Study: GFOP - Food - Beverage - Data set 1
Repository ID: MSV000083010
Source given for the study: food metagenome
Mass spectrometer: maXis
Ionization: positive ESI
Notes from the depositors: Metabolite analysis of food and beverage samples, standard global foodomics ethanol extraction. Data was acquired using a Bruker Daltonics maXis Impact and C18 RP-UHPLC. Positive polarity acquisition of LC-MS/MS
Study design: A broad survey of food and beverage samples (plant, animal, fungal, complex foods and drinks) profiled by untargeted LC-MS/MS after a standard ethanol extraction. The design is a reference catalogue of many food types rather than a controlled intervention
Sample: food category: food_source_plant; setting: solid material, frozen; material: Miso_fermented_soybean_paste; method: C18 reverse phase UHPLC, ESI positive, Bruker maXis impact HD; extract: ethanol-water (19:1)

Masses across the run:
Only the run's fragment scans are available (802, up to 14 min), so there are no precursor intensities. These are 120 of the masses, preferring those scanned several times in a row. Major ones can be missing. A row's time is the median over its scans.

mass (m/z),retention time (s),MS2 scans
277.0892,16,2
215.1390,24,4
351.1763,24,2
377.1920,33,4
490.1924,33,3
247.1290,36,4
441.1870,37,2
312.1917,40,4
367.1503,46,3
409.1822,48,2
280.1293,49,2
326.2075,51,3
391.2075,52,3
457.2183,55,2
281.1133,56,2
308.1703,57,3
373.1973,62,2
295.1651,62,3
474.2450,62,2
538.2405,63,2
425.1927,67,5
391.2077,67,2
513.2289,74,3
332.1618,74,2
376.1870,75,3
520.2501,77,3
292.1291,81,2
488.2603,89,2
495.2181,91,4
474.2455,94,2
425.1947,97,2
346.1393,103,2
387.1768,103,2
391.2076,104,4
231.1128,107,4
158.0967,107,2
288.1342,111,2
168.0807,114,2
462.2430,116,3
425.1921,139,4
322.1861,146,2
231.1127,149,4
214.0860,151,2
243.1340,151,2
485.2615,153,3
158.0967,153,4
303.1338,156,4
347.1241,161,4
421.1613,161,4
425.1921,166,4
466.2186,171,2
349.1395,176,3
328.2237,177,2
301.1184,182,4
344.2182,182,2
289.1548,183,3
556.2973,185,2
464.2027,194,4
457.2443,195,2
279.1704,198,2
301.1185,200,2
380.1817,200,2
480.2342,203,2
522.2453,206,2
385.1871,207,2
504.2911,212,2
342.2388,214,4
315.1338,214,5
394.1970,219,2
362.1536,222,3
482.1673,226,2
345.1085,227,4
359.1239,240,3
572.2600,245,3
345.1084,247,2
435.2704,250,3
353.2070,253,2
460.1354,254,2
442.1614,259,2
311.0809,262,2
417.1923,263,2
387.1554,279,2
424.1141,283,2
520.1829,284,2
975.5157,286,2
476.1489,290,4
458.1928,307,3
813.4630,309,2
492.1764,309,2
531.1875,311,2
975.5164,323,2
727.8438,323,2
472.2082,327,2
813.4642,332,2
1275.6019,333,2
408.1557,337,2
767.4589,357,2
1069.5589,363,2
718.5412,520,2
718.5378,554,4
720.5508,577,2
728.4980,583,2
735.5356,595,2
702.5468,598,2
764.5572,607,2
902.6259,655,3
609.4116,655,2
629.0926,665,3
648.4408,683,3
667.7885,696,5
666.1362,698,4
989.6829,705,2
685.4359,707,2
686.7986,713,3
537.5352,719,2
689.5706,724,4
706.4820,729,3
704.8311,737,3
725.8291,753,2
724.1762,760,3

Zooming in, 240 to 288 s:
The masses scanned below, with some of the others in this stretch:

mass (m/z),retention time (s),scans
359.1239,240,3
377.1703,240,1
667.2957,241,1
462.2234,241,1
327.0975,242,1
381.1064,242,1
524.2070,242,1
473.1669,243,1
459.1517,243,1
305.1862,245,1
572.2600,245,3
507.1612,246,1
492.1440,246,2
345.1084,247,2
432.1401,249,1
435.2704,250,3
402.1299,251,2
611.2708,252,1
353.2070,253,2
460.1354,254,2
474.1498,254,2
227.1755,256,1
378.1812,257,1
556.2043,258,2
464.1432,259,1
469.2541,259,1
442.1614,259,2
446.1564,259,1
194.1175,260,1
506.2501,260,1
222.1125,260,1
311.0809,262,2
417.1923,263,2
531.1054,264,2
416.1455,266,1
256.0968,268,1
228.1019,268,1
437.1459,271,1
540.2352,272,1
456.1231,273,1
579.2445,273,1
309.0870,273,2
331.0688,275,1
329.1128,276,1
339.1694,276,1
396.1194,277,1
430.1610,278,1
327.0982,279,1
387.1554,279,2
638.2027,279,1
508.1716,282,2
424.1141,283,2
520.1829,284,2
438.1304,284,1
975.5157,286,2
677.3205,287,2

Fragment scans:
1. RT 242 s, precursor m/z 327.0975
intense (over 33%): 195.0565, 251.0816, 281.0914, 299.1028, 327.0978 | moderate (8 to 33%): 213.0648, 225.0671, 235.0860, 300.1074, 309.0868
The ion is C17H15N2O5+. May be an in-source fragment.
Fragment ions: 195.0565: C12H7N2O+ | 225.0671: C13H9N2O2+ | 235.0860: C15H11N2O+ | 251.0816: C15H11N2O2+ | 281.0914: C16H13N2O3+ | 299.1028: C16H15N2O4+ | 309.0868: C17H13N2O4+ | 327.0978: C17H15N2O5+ (precursor)

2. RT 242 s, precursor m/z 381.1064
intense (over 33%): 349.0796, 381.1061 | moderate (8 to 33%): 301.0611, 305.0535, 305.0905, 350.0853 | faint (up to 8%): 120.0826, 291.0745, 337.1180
Ion C18H18N2NaO6+, likely [M+Na]+ of C18H18N2O6; structure open. This ion alone may not settle the call.
Fragment ions: 291.0745: C15H12N2NaO3+ | 305.0535: C15H10N2NaO4+ | 305.0905: C16H14N2NaO3+ | 349.0796: C17H14N2NaO5+ | 381.1061: C18H18N2NaO6+ (precursor)

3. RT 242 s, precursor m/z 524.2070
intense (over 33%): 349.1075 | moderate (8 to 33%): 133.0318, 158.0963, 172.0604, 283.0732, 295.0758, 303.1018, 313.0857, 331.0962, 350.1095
Fragments with one fitting formula: 158.0963 C11H12N+.

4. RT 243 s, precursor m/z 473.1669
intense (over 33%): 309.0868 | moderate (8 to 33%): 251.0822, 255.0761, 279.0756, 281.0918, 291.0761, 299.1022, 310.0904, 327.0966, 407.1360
Ion C22H25N4O8+, likely [M+H]+ of C22H24N4O8; structure open.
Fragment ions: 251.0822: C15H11N2O2+ | 255.0761: C14H11N2O3+ | 279.0756: C16H11N2O3+ | 281.0918: C16H13N2O3+ | 291.0761: C17H11N2O3+ | 299.1022: C16H15N2O4+ | 309.0868: C17H13N2O4+ | 327.0966: C17H15N2O5+ | 407.1360: C21H19N4O5+

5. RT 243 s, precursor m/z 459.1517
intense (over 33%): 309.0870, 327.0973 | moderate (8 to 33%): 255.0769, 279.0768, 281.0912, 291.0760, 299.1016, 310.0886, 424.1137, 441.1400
Candidate ion formulas, none certain: C22H27N4O3S2+ 0.33; C21H23N4O8+ 0.32. Precursor loses H2O + NH3 to 424.1137.

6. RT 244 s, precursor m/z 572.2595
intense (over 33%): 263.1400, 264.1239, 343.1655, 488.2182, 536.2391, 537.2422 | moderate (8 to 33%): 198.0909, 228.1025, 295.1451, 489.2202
Ion C29H38N3O9+, likely [M+H]+ of C29H37N3O9; structure open. Class: Carboxylic acids and derivatives.
Fragment ions: 198.0909: C13H12NO+ | 228.1025: C14H14NO2+ | 263.1400: C14H19N2O3+ | 264.1239: C14H18NO4+ | 295.1451: C18H19N2O2+ | 343.1655: C19H23N2O4+ | 488.2182: C28H30N3O5+ | 536.2391: C29H34N3O7+
Structure candidates for C29H37N3O9 [M+H]+, most likely first: 0.20 O=C(O)C(Cc1ccccc1)NC(=O)C1CCCN1C(=O)C(Cc1ccccc1)NCC(=O)C(O)C(O)C(O)CO (in silico) | 0.80 something else

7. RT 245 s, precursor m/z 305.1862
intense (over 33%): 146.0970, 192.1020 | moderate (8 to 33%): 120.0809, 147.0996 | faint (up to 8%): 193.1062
Ion C17H25N2O3+, likely [M+H]+ of C17H24N2O3; structure open.
Fragment ions: 120.0809: C8H10N+ | 146.0970: C10H12N+ | 192.1020: C11H14NO2+

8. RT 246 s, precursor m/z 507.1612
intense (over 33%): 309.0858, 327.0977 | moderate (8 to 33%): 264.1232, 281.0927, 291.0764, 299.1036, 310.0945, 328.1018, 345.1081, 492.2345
Ion formula probably C23H27N2O11+.
Fragment ions: 264.1232: C14H18NO4+ | 281.0927: C16H13N2O3+ | 299.1036: C16H15N2O4+ | 309.0858: C14H15NO7+• | 310.0945: C17H14N2O4+• | 327.0977: C17H15N2O5+ | 345.1081: C17H17N2O6+

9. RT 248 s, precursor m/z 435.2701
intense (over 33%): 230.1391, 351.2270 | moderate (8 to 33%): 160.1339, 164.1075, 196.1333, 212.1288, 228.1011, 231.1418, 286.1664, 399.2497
Candidate ion formulas, none certain: C20H39N2O8+ 0.76. The first would be C20H38N2O8 as [M+H]+. Assuming C20H39N2O8+: fragment formulas: 399.2497 C20H35N2O6+, 351.2270 C19H31N2O4+, 286.1664 C14H24NO5+, 230.1391 C11H20NO4+, 212.1288 C11H18NO3+, 196.1333 C11H18NO2+, 164.1075 C10H14NO+, 160.1339 C8H18NO2+. Precursor loses 2 H2O to 399.2497.

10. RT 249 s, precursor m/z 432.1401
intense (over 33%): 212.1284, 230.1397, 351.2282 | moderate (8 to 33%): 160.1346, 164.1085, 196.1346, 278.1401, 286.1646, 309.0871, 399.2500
The ion is C20H22N3O8+. This scan alone may not settle the call.

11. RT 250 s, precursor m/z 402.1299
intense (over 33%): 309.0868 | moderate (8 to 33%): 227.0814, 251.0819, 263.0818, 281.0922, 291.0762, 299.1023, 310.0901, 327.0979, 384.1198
Ion C19H20N3O7+, likely [M+H]+ of C19H19N3O7; structure open.
Fragment ions: 227.0814: C13H11N2O2+ | 251.0819: C15H11N2O2+ | 263.0818: C16H11N2O2+ | 281.0922: C16H13N2O3+ | 291.0762: C17H11N2O3+ | 299.1023: C16H15N2O4+ | 309.0868: C17H13N2O4+ | 327.0979: C17H15N2O5+ | 384.1198: C19H18N3O6+

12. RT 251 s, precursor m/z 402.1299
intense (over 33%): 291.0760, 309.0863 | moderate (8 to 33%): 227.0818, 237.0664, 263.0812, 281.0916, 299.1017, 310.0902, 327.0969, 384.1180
Ion C19H20N3O7+, likely [M+H]+ of C19H19N3O7; structure open.
Fragment ions: 227.0818: C13H11N2O2+ | 237.0664: C14H9N2O2+ | 263.0812: C16H11N2O2+ | 281.0916: C16H13N2O3+ | 291.0760: C17H11N2O3+ | 299.1017: C13H17NO7+• | 309.0863: C17H13N2O4+ | 327.0969: C17H15N2O5+ | 384.1180: C19H18N3O6+

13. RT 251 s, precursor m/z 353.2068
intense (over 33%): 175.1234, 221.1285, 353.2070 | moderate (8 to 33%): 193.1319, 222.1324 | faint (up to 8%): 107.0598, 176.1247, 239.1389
Ion C18H29N2O5+, likely [M+H]+ of C18H28N2O5; structure open.
Fragment ions: 107.0598: C6H7N2+ | 175.1234: C11H15N2+ | 221.1285: C12H17N2O2+ | 239.1389: C12H19N2O3+ | 353.2070: C18H29N2O5+ (precursor)

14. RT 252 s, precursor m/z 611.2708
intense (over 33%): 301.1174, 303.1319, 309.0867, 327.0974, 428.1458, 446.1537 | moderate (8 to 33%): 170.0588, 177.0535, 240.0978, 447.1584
Candidate ion formulas, none certain: C31H39N4O9+ 0.14.

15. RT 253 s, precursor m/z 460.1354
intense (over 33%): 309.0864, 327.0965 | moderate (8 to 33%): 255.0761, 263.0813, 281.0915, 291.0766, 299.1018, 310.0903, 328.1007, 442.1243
Ion C21H22N3O9+, likely [M+H]+ of C21H21N3O9; structure open.
Fragment ions: 255.0761: C14H11N2O3+ | 263.0813: C16H11N2O2+ | 281.0915: C16H13N2O3+ | 291.0766: C17H11N2O3+ | 299.1018: C16H15N2O4+ | 309.0864: C17H13N2O4+ | 327.0965: C14H17NO8+• | 442.1243: C21H20N3O8+

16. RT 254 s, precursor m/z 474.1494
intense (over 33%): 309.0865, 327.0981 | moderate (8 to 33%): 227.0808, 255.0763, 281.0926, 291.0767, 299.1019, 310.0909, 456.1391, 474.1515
Ion C22H24N3O9+, likely [M+H]+ of C22H23N3O9; structure open. Class: Carboxylic acids and derivatives.
Fragment ions: 255.0763: C14H11N2O3+ | 281.0926: C16H13N2O3+ | 291.0767: C17H11N2O3+ | 299.1019: C16H15N2O4+ | 309.0865: C17H13N2O4+ | 327.0981: C17H15N2O5+ | 456.1391: C22H22N3O8+ | 474.1515: C22H24N3O9+ (precursor)
Structure candidates for C22H23N3O9 [M+H]+, most likely first: 0.11 O=C(O)CCC(NC(=O)c1cc2c([nH]c3ccccc32)c(C(=O)CC(O)C(O)CO)n1)C(=O)O (in silico) | 0.89 something else

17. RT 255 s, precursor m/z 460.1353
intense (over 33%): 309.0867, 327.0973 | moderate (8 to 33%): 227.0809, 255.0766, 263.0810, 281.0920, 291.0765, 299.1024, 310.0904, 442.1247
Ion C21H22N3O9+, likely [M+H]+ of C21H21N3O9; structure open. Class: Carboxylic acids and derivatives.
Fragment ions: 227.0809: C13H11N2O2+ | 255.0766: C14H11N2O3+ | 263.0810: C16H11N2O2+ | 281.0920: C16H13N2O3+ | 291.0765: C17H11N2O3+ | 299.1024: C16H15N2O4+ | 309.0867: C17H13N2O4+ | 327.0973: C17H15N2O5+ | 442.1247: C21H20N3O8+

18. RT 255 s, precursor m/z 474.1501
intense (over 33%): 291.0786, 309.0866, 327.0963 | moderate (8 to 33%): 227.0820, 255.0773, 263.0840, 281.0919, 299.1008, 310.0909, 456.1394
Ion C22H24N3O9+, likely [M+H]+ of C22H23N3O9; structure open.
Fragment ions: 227.0820: C13H11N2O2+ | 255.0773: C14H11N2O3+ | 281.0919: C16H13N2O3+ | 299.1008: C13H17NO7+• | 309.0866: C17H13N2O4+ | 327.0963: C14H17NO8+• | 456.1394: C22H22N3O8+
Structure candidates for C22H23N3O9 [M+H]+, most likely first: 0.11 O=C(O)CCC(NC(=O)c1cc2c([nH]c3ccccc32)c(C(=O)CC(O)C(O)CO)n1)C(=O)O (in silico) | 0.89 something else

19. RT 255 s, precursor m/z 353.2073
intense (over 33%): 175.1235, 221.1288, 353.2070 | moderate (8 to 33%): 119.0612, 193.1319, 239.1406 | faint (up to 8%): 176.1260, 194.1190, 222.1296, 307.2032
Ion C18H29N2O5+, likely [M+H]+ of C18H28N2O5; structure open.
Fragment ions: 119.0612: C7H7N2+ | 175.1235: C11H15N2+ | 221.1288: C12H17N2O2+ | 307.2032: C17H27N2O3+ | 353.2070: C18H29N2O5+ (precursor)

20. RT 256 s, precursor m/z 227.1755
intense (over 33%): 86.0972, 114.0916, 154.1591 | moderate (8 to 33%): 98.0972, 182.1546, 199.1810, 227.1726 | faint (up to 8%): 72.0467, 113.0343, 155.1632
The ion is C12H23N2O2+.
Fragment ions: 86.0972: C5H12N+ | 98.0972: C6H12N+ | 113.0343: C4H5N2O2+ | 114.0916: C6H12NO+ | 154.1591: C10H20N+ | 182.1546: C11H20NO+ | 199.1810: C11H23N2O+

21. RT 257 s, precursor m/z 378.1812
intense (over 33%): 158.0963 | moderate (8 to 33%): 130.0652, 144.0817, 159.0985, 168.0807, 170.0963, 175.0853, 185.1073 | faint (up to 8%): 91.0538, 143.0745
Ion C22H24N3O3+, likely [M+H]+ of C22H23N3O3; structure open. Class: Carboxylic acids and derivatives.
Fragment ions: 91.0538: C7H7+ | 130.0652: C9H8N+ | 144.0817: C10H10N+ | 158.0963: C11H12N+ | 168.0807: C12H10N+ | 170.0963: C12H12N+ | 185.1073: C12H13N2+
Structure candidates for C22H23N3O3 [M+H]+, most likely first: 0.18 CC1NC(C(=O)NC(Cc2ccccc2)C(=O)O)Cc2c1[nH]c1ccccc21 (in silico) | 0.82 something else

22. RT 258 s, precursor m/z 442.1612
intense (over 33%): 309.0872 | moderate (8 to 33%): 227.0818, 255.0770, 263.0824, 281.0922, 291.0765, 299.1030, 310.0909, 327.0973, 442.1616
Ion C22H24N3O7+, likely [M+H]+ of C22H23N3O7; structure open. Class: Harmala alkaloids.
Fragment ions: 227.0818: C13H11N2O2+ | 255.0770: C14H11N2O3+ | 263.0824: C16H11N2O2+ | 281.0922: C16H13N2O3+ | 291.0765: C17H11N2O3+ | 299.1030: C16H15N2O4+ | 309.0872: C17H13N2O4+ | 327.0973: C17H15N2O5+ | 442.1616: C22H24N3O7+ (precursor)
Structure candidates for C22H23N3O7 [M+H]+, most likely first: 0.17 O=C(CC(O)C(O)CO)c1nc(C(=O)N2CCCC2C(=O)O)cc2c1[nH]c1ccccc12 (in silico) | 0.83 something else

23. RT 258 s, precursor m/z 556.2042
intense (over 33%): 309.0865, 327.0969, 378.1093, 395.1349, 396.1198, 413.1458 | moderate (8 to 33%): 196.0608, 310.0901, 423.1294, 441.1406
Not annotated.

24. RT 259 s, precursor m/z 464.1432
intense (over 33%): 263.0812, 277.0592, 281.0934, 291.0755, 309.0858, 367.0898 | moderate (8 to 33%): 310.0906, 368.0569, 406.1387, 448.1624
Appears at about the same time as scan 22, and together they fit one molecule, C22H23N3O7, as [M+H]+ there and [M+Na]+ here. The ion is then C22H23N3NaO7+.
Fragment ions: 263.0812: C16H11N2O2+ | 277.0592: C14H10N2NaO3+ | 291.0755: C15H12N2NaO3+ | 309.0858: C15H14N2NaO4+ | 367.0898: C17H16N2NaO6+

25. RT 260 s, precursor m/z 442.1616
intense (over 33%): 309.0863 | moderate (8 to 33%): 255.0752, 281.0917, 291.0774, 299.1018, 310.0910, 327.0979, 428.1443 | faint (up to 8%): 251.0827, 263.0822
Ion C22H24N3O7+, likely [M+H]+ of C22H23N3O7; structure open. Class: Harmala alkaloids.
Fragment ions: 251.0827: C15H11N2O2+ | 263.0822: C16H11N2O2+ | 281.0917: C16H13N2O3+ | 291.0774: C17H11N2O3+ | 299.1018: C16H15N2O4+ | 309.0863: C17H13N2O4+ | 327.0979: C17H15N2O5+ | 428.1443: C21H22N3O7+
Structure candidates for C22H23N3O7 [M+H]+, most likely first: 0.17 O=C(CC(O)C(O)CO)c1nc(C(=O)N2CCCC2C(=O)O)cc2c1[nH]c1ccccc12 (in silico) | 0.83 something else

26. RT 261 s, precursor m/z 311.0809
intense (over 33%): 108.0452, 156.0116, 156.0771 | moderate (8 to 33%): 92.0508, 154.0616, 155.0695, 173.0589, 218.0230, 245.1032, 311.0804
Likely Sulfadimethoxine, COc1cc(NS(=O)(=O)c2ccc(N)cc2)nc(OC)n1 (C12H14N4O4S, [M+H]+).
Fragment ions: 108.0452: C6H6NO+ | 154.0616: C6H8N3O2+ (piece *Nc1cc(OC)nc(OC)n1) | 156.0116: C6H6NO2S+ (piece *S(=O)(=O)c1ccc(N)cc1) | 156.0771: C6H10N3O2+ (piece *Nc1cc(OC)nc(OC)n1) | 218.0230: C6H8N3O4S+ (piece *S(=O)(=O)Nc1cc(OC)nc(OC)n1) | 245.1032: C12H13N4O2+ | 311.0804: C12H15N4O4S+ (precursor)
Structure candidates for C12H14N4O4S [M+H]+, most likely first: 0.79 Sulfadimethoxine, COc1cc(NS(=O)(=O)c2ccc(N)cc2)nc(OC)n1 | 0.09 sulphamoprine, COc1cc(OC)nc(NS(=O)(=O)c2ccc(N)cc2)n1 | 0.05 Sulfadoxine, COc1ncnc(NS(=O)(=O)c2ccc(N)cc2)c1OC | 0.07 something else

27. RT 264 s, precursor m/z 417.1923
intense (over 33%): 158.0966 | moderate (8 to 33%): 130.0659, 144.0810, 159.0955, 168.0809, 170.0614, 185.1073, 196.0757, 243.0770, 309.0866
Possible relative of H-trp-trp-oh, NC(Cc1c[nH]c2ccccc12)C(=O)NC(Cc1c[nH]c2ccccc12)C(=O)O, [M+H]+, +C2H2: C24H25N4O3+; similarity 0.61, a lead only. Fragments with one fitting formula: 158.0966 C11H12N+, 144.0810 C10H10N+, 130.0659 C9H8N+.

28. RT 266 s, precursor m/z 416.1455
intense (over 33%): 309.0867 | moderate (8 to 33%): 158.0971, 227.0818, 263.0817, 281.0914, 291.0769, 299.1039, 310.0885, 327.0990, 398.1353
Ion C20H22N3O7+, likely [M+H]+ of C20H21N3O7; structure open.
Fragment ions: 158.0971: C11H12N+ | 227.0818: C13H11N2O2+ | 263.0817: C16H11N2O2+ | 281.0914: C16H13N2O3+ | 291.0769: C17H11N2O3+ | 299.1039: C16H15N2O4+ | 309.0867: C17H13N2O4+ | 327.0990: C17H15N2O5+ | 398.1353: C20H20N3O6+

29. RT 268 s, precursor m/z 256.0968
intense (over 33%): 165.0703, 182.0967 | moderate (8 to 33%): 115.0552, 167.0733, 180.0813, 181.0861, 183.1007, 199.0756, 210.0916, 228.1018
[M+H]+ of C15H13NO3; best candidate, uncertain: O=Cc1ccc2n1C(Cc1ccccc1)C(=O)OC2.
Fragment ions: 115.0552: C9H7+ | 165.0703: C13H9+ | 167.0733: C12H9N+• | 180.0813: C13H10N+ | 182.0967: C13H12N+ | 199.0756: C13H11O2+ | 210.0916: C14H12NO+ | 228.1018: C14H14NO2+
Structure candidates for C15H13NO3 [M+H]+, most likely first: 0.62 O=Cc1ccc2n1C(Cc1ccccc1)C(=O)OC2 | 0.04 O=C(O)Cc1cc2c([nH]1)C(=O)c1ccccc1CC2 | 0.34 something else

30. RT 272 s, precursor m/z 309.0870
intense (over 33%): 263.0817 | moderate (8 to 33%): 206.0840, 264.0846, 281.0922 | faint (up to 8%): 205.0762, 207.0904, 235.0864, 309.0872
The ion is C17H13N2O4+.
Fragment ions: 205.0762: C14H9N2+ | 206.0840: C14H10N2+• | 235.0864: C15H11N2O+ | 263.0817: C16H11N2O2+ | 281.0922: C16H13N2O3+ | 309.0872: C17H13N2O4+ (precursor)

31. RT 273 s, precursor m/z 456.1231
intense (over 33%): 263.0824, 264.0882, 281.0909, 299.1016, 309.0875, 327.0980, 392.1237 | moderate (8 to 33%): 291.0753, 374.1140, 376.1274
Ion formula probably C22H22N3O6S+.
Fragment ions: 263.0824: C16H11N2O2+ | 281.0909: C13H15NO6+• | 291.0753: C14H13NO6+• | 309.0875: C17H13N2O4+ | 327.0980: C17H15N2O5+ | 374.1140: C21H16N3O4+ | 392.1237: C21H18N3O5+

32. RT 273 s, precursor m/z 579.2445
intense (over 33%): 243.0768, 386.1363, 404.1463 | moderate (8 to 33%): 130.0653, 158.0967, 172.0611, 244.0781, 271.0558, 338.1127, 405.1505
Fragments with one fitting formula: 158.0967 C11H12N+, 130.0653 C9H8N+.

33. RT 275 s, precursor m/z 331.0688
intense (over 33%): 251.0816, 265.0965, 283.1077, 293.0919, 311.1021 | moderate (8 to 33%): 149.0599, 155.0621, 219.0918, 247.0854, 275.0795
The ion is C17H12N2NaO4+. This ion alone may not settle the call. Much of the strong signal is not assigned to this ion.

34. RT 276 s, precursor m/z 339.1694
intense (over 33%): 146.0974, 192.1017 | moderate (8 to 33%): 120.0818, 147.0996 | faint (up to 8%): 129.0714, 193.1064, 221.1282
The ion is C20H23N2O3+. Class: Carboxylic acids and derivatives.
Fragment ions: 120.0818: C8H10N+ | 146.0974: C10H12N+ | 192.1017: C11H14NO2+ | 221.1282: C12H17N2O2+
Structure candidates for C20H22N2O3 [M+H]+, most likely first: 0.13 CC(NC(Cc1ccccc1)C(=O)O)C(=O)N1CCc2ccccc21 (in silico) | 0.87 something else

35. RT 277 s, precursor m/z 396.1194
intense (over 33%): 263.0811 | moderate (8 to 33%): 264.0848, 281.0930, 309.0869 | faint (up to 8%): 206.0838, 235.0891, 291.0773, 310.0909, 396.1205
Ion C20H18N3O6+, likely [M+H]+ of C20H17N3O6; structure open.
Fragment ions: 263.0811: C16H11N2O2+ | 281.0930: C16H13N2O3+ | 291.0773: C17H11N2O3+ | 309.0869: C17H13N2O4+ | 396.1205: C20H18N3O6+ (precursor)
Structure candidates for C20H17N3O6 [M+H]+, most likely first: 0.20 O=C(NC(CO)C(=O)O)c1cc2c([nH]c3ccccc32)c(-c2ccc(CO)o2)n1 (in silico) | 0.80 something else

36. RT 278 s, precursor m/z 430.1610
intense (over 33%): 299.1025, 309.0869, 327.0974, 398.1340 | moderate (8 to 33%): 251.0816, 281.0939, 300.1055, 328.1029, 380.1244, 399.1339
Ion formula probably C21H24N3O7+.
Fragment ions: 251.0816: C15H11N2O2+ | 281.0939: C19H11N3+• | 299.1025: C16H15N2O4+ | 309.0869: C17H13N2O4+ | 327.0974: C17H15N2O5+ | 380.1244: C20H18N3O5+ | 398.1340: C20H20N3O6+

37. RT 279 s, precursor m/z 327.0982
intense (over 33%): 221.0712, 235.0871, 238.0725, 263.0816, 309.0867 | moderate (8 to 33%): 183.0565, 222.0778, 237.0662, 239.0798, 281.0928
The ion is C17H15N2O5+.
Fragment ions: 183.0565: C11H7N2O+ | 221.0712: C14H9N2O+ | 235.0871: C15H11N2O+ | 237.0662: C14H9N2O2+ | 238.0725: C11H12NO5+ | 263.0816: C16H11N2O2+ | 281.0928: C16H13N2O3+ | 309.0867: C17H13N2O4+

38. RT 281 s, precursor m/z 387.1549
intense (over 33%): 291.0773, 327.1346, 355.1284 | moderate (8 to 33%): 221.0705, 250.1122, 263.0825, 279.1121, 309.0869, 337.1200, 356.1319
Ion formula probably C20H23N2O6+. This scan alone may not settle the call.
Fragment ions: 221.0705: C14H9N2O+ | 279.1121: C17H15N2O2+ | 291.0773: C17H11N2O3+ | 309.0869: C17H13N2O4+ | 327.1346: C18H19N2O4+ | 337.1200: C19H17N2O4+ | 355.1284: C19H19N2O5+

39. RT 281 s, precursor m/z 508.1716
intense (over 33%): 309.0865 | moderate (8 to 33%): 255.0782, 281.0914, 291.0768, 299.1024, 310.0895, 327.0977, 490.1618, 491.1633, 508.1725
Ion C26H26N3O8+, likely [M+H]+ of C26H25N3O8; structure open.
Fragment ions: 281.0914: C16H13N2O3+ | 291.0768: C17H11N2O3+ | 299.1024: C16H15N2O4+ | 309.0865: C17H13N2O4+ | 327.0977: C17H15N2O5+ | 490.1618: C26H24N3O7+ | 508.1725: C26H26N3O8+ (precursor)

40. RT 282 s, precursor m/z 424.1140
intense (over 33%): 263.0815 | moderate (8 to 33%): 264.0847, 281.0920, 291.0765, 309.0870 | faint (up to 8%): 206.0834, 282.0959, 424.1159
Ion C21H18N3O7+, likely [M+H]+ of C21H17N3O7; structure open.
Fragment ions: 263.0815: C16H11N2O2+ | 281.0920: C16H13N2O3+ | 291.0765: C17H11N2O3+ | 309.0870: C17H13N2O4+ | 424.1159: C21H18N3O7+ (precursor)
Structure candidates for C21H17N3O7 [M+H]+, most likely first: 0.17 O=C(O)CC(NC(=O)c1cc2c([nH]c3ccccc32)c(-c2ccc(CO)o2)n1)C(=O)O (in silico) | 0.83 something else

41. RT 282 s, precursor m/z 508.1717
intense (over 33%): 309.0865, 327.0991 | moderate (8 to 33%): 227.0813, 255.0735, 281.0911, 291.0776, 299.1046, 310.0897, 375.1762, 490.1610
Ion C26H26N3O8+, likely [M+H]+ of C26H25N3O8; structure open.
Fragment ions: 227.0813: C13H11N2O2+ | 281.0911: C13H15NO6+• | 291.0776: C17H11N2O3+ | 299.1046: C19H13N3O+• | 309.0865: C17H13N2O4+ | 327.0991: C17H15N2O5+ | 490.1610: C26H24N3O7+

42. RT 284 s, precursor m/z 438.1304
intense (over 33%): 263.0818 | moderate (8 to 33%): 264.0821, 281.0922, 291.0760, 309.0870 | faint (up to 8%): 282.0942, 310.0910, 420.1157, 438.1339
Ion C22H20N3O7+, likely [M+H]+ of C22H19N3O7; structure open.
Fragment ions: 263.0818: C16H11N2O2+ | 281.0922: C16H13N2O3+ | 291.0760: C17H11N2O3+ | 309.0870: C17H13N2O4+ | 438.1339: C22H20N3O7+ (precursor)
Structure candidates for C22H19N3O7 [M+H]+, most likely first: 0.21 O=C(O)CCC(NC(=O)c1cc2c([nH]c3ccccc32)c(-c2ccc(CO)o2)n1)C(=O)O (in silico) | 0.79 something else

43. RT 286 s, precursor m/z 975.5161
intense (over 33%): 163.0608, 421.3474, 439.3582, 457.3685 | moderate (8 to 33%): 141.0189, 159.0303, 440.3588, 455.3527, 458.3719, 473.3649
Ion C48H79O20+, likely [M+H]+ of C48H78O20; structure open.
Fragment ions: 141.0189: C6H5O4+ | 163.0608: C6H11O5+ | 421.3474: C30H45O+ | 439.3582: C30H47O2+ | 455.3527: C30H47O3+ | 457.3685: C30H49O3+ | 473.3649: C30H49O4+

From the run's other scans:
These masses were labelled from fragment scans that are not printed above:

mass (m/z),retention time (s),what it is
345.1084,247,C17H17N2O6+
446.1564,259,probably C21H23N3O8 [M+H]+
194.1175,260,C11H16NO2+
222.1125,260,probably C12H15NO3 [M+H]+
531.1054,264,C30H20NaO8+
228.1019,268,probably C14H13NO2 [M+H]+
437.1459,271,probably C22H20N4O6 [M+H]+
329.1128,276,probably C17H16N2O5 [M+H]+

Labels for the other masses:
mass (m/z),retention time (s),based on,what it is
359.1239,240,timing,probably [M+H]+ of the molecule that gives 381.1064 (C18H18N2O6)
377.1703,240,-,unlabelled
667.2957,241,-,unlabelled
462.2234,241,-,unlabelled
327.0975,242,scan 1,C17H15N2O5+
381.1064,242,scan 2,probably C18H18N2O6 [M+Na]+
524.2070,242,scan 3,unlabelled
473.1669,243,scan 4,probably C22H24N4O8 [M+H]+
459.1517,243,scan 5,unlabelled
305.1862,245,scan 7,probably C17H24N2O3 [M+H]+
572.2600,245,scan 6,probably C29H37N3O9 [M+H]+
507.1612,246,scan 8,tentatively C23H27N2O11+
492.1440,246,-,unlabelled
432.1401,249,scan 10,probably C20H22N3O8+
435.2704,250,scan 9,unlabelled
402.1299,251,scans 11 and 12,probably C19H19N3O7 [M+H]+
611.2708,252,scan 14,unlabelled
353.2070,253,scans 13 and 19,probably C18H28N2O5 [M+H]+
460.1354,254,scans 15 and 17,probably C21H21N3O9 [M+H]+
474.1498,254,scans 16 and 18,probably C22H23N3O9 [M+H]+
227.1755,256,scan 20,C12H23N2O2+
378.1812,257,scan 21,probably C22H23N3O3 [M+H]+
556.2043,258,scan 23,unlabelled
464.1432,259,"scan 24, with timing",probably [M+Na]+ of the molecule that gives 442.1614 (C22H23N3O7)
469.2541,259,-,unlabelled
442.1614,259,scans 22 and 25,probably C22H23N3O7 [M+H]+
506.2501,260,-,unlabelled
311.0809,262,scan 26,"likely Sulfadimethoxine, C12H14N4O4S [M+H]+, often an added standard"
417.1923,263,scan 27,unlabelled
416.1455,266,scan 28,probably C20H21N3O7 [M+H]+
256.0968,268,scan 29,"tentatively O=Cc1ccc2n1C(Cc1ccccc1)C(=O)OC2, C15H13NO3 [M+H]+"
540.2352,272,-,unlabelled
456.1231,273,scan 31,tentatively C22H22N3O6S+
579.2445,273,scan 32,unlabelled
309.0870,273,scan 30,C17H13N2O4+
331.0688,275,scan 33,probably C17H12N2NaO4+ (the spectrum may be mixed)
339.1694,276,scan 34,C20H23N2O3+
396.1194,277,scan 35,probably C20H17N3O6 [M+H]+
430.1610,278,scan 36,tentatively C21H24N3O7+
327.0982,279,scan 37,C17H15N2O5+
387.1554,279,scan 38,tentatively C20H23N2O6+
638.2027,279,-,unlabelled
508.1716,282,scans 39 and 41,probably C26H25N3O8 [M+H]+
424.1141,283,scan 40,probably C21H17N3O7 [M+H]+
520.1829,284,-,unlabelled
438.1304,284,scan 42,probably C22H19N3O7 [M+H]+
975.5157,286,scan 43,probably C48H78O20 [M+H]+
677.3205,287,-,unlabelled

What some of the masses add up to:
- At 242 s, 2 masses probably come from one molecule, C18H18N2O6: 381.1064 [M+Na]+ and 359.1239 [M+H]+.
- At 259 s, 2 masses probably come from one molecule, C22H23N3O7: 442.1614 [M+H]+ and 464.1432 [M+Na]+.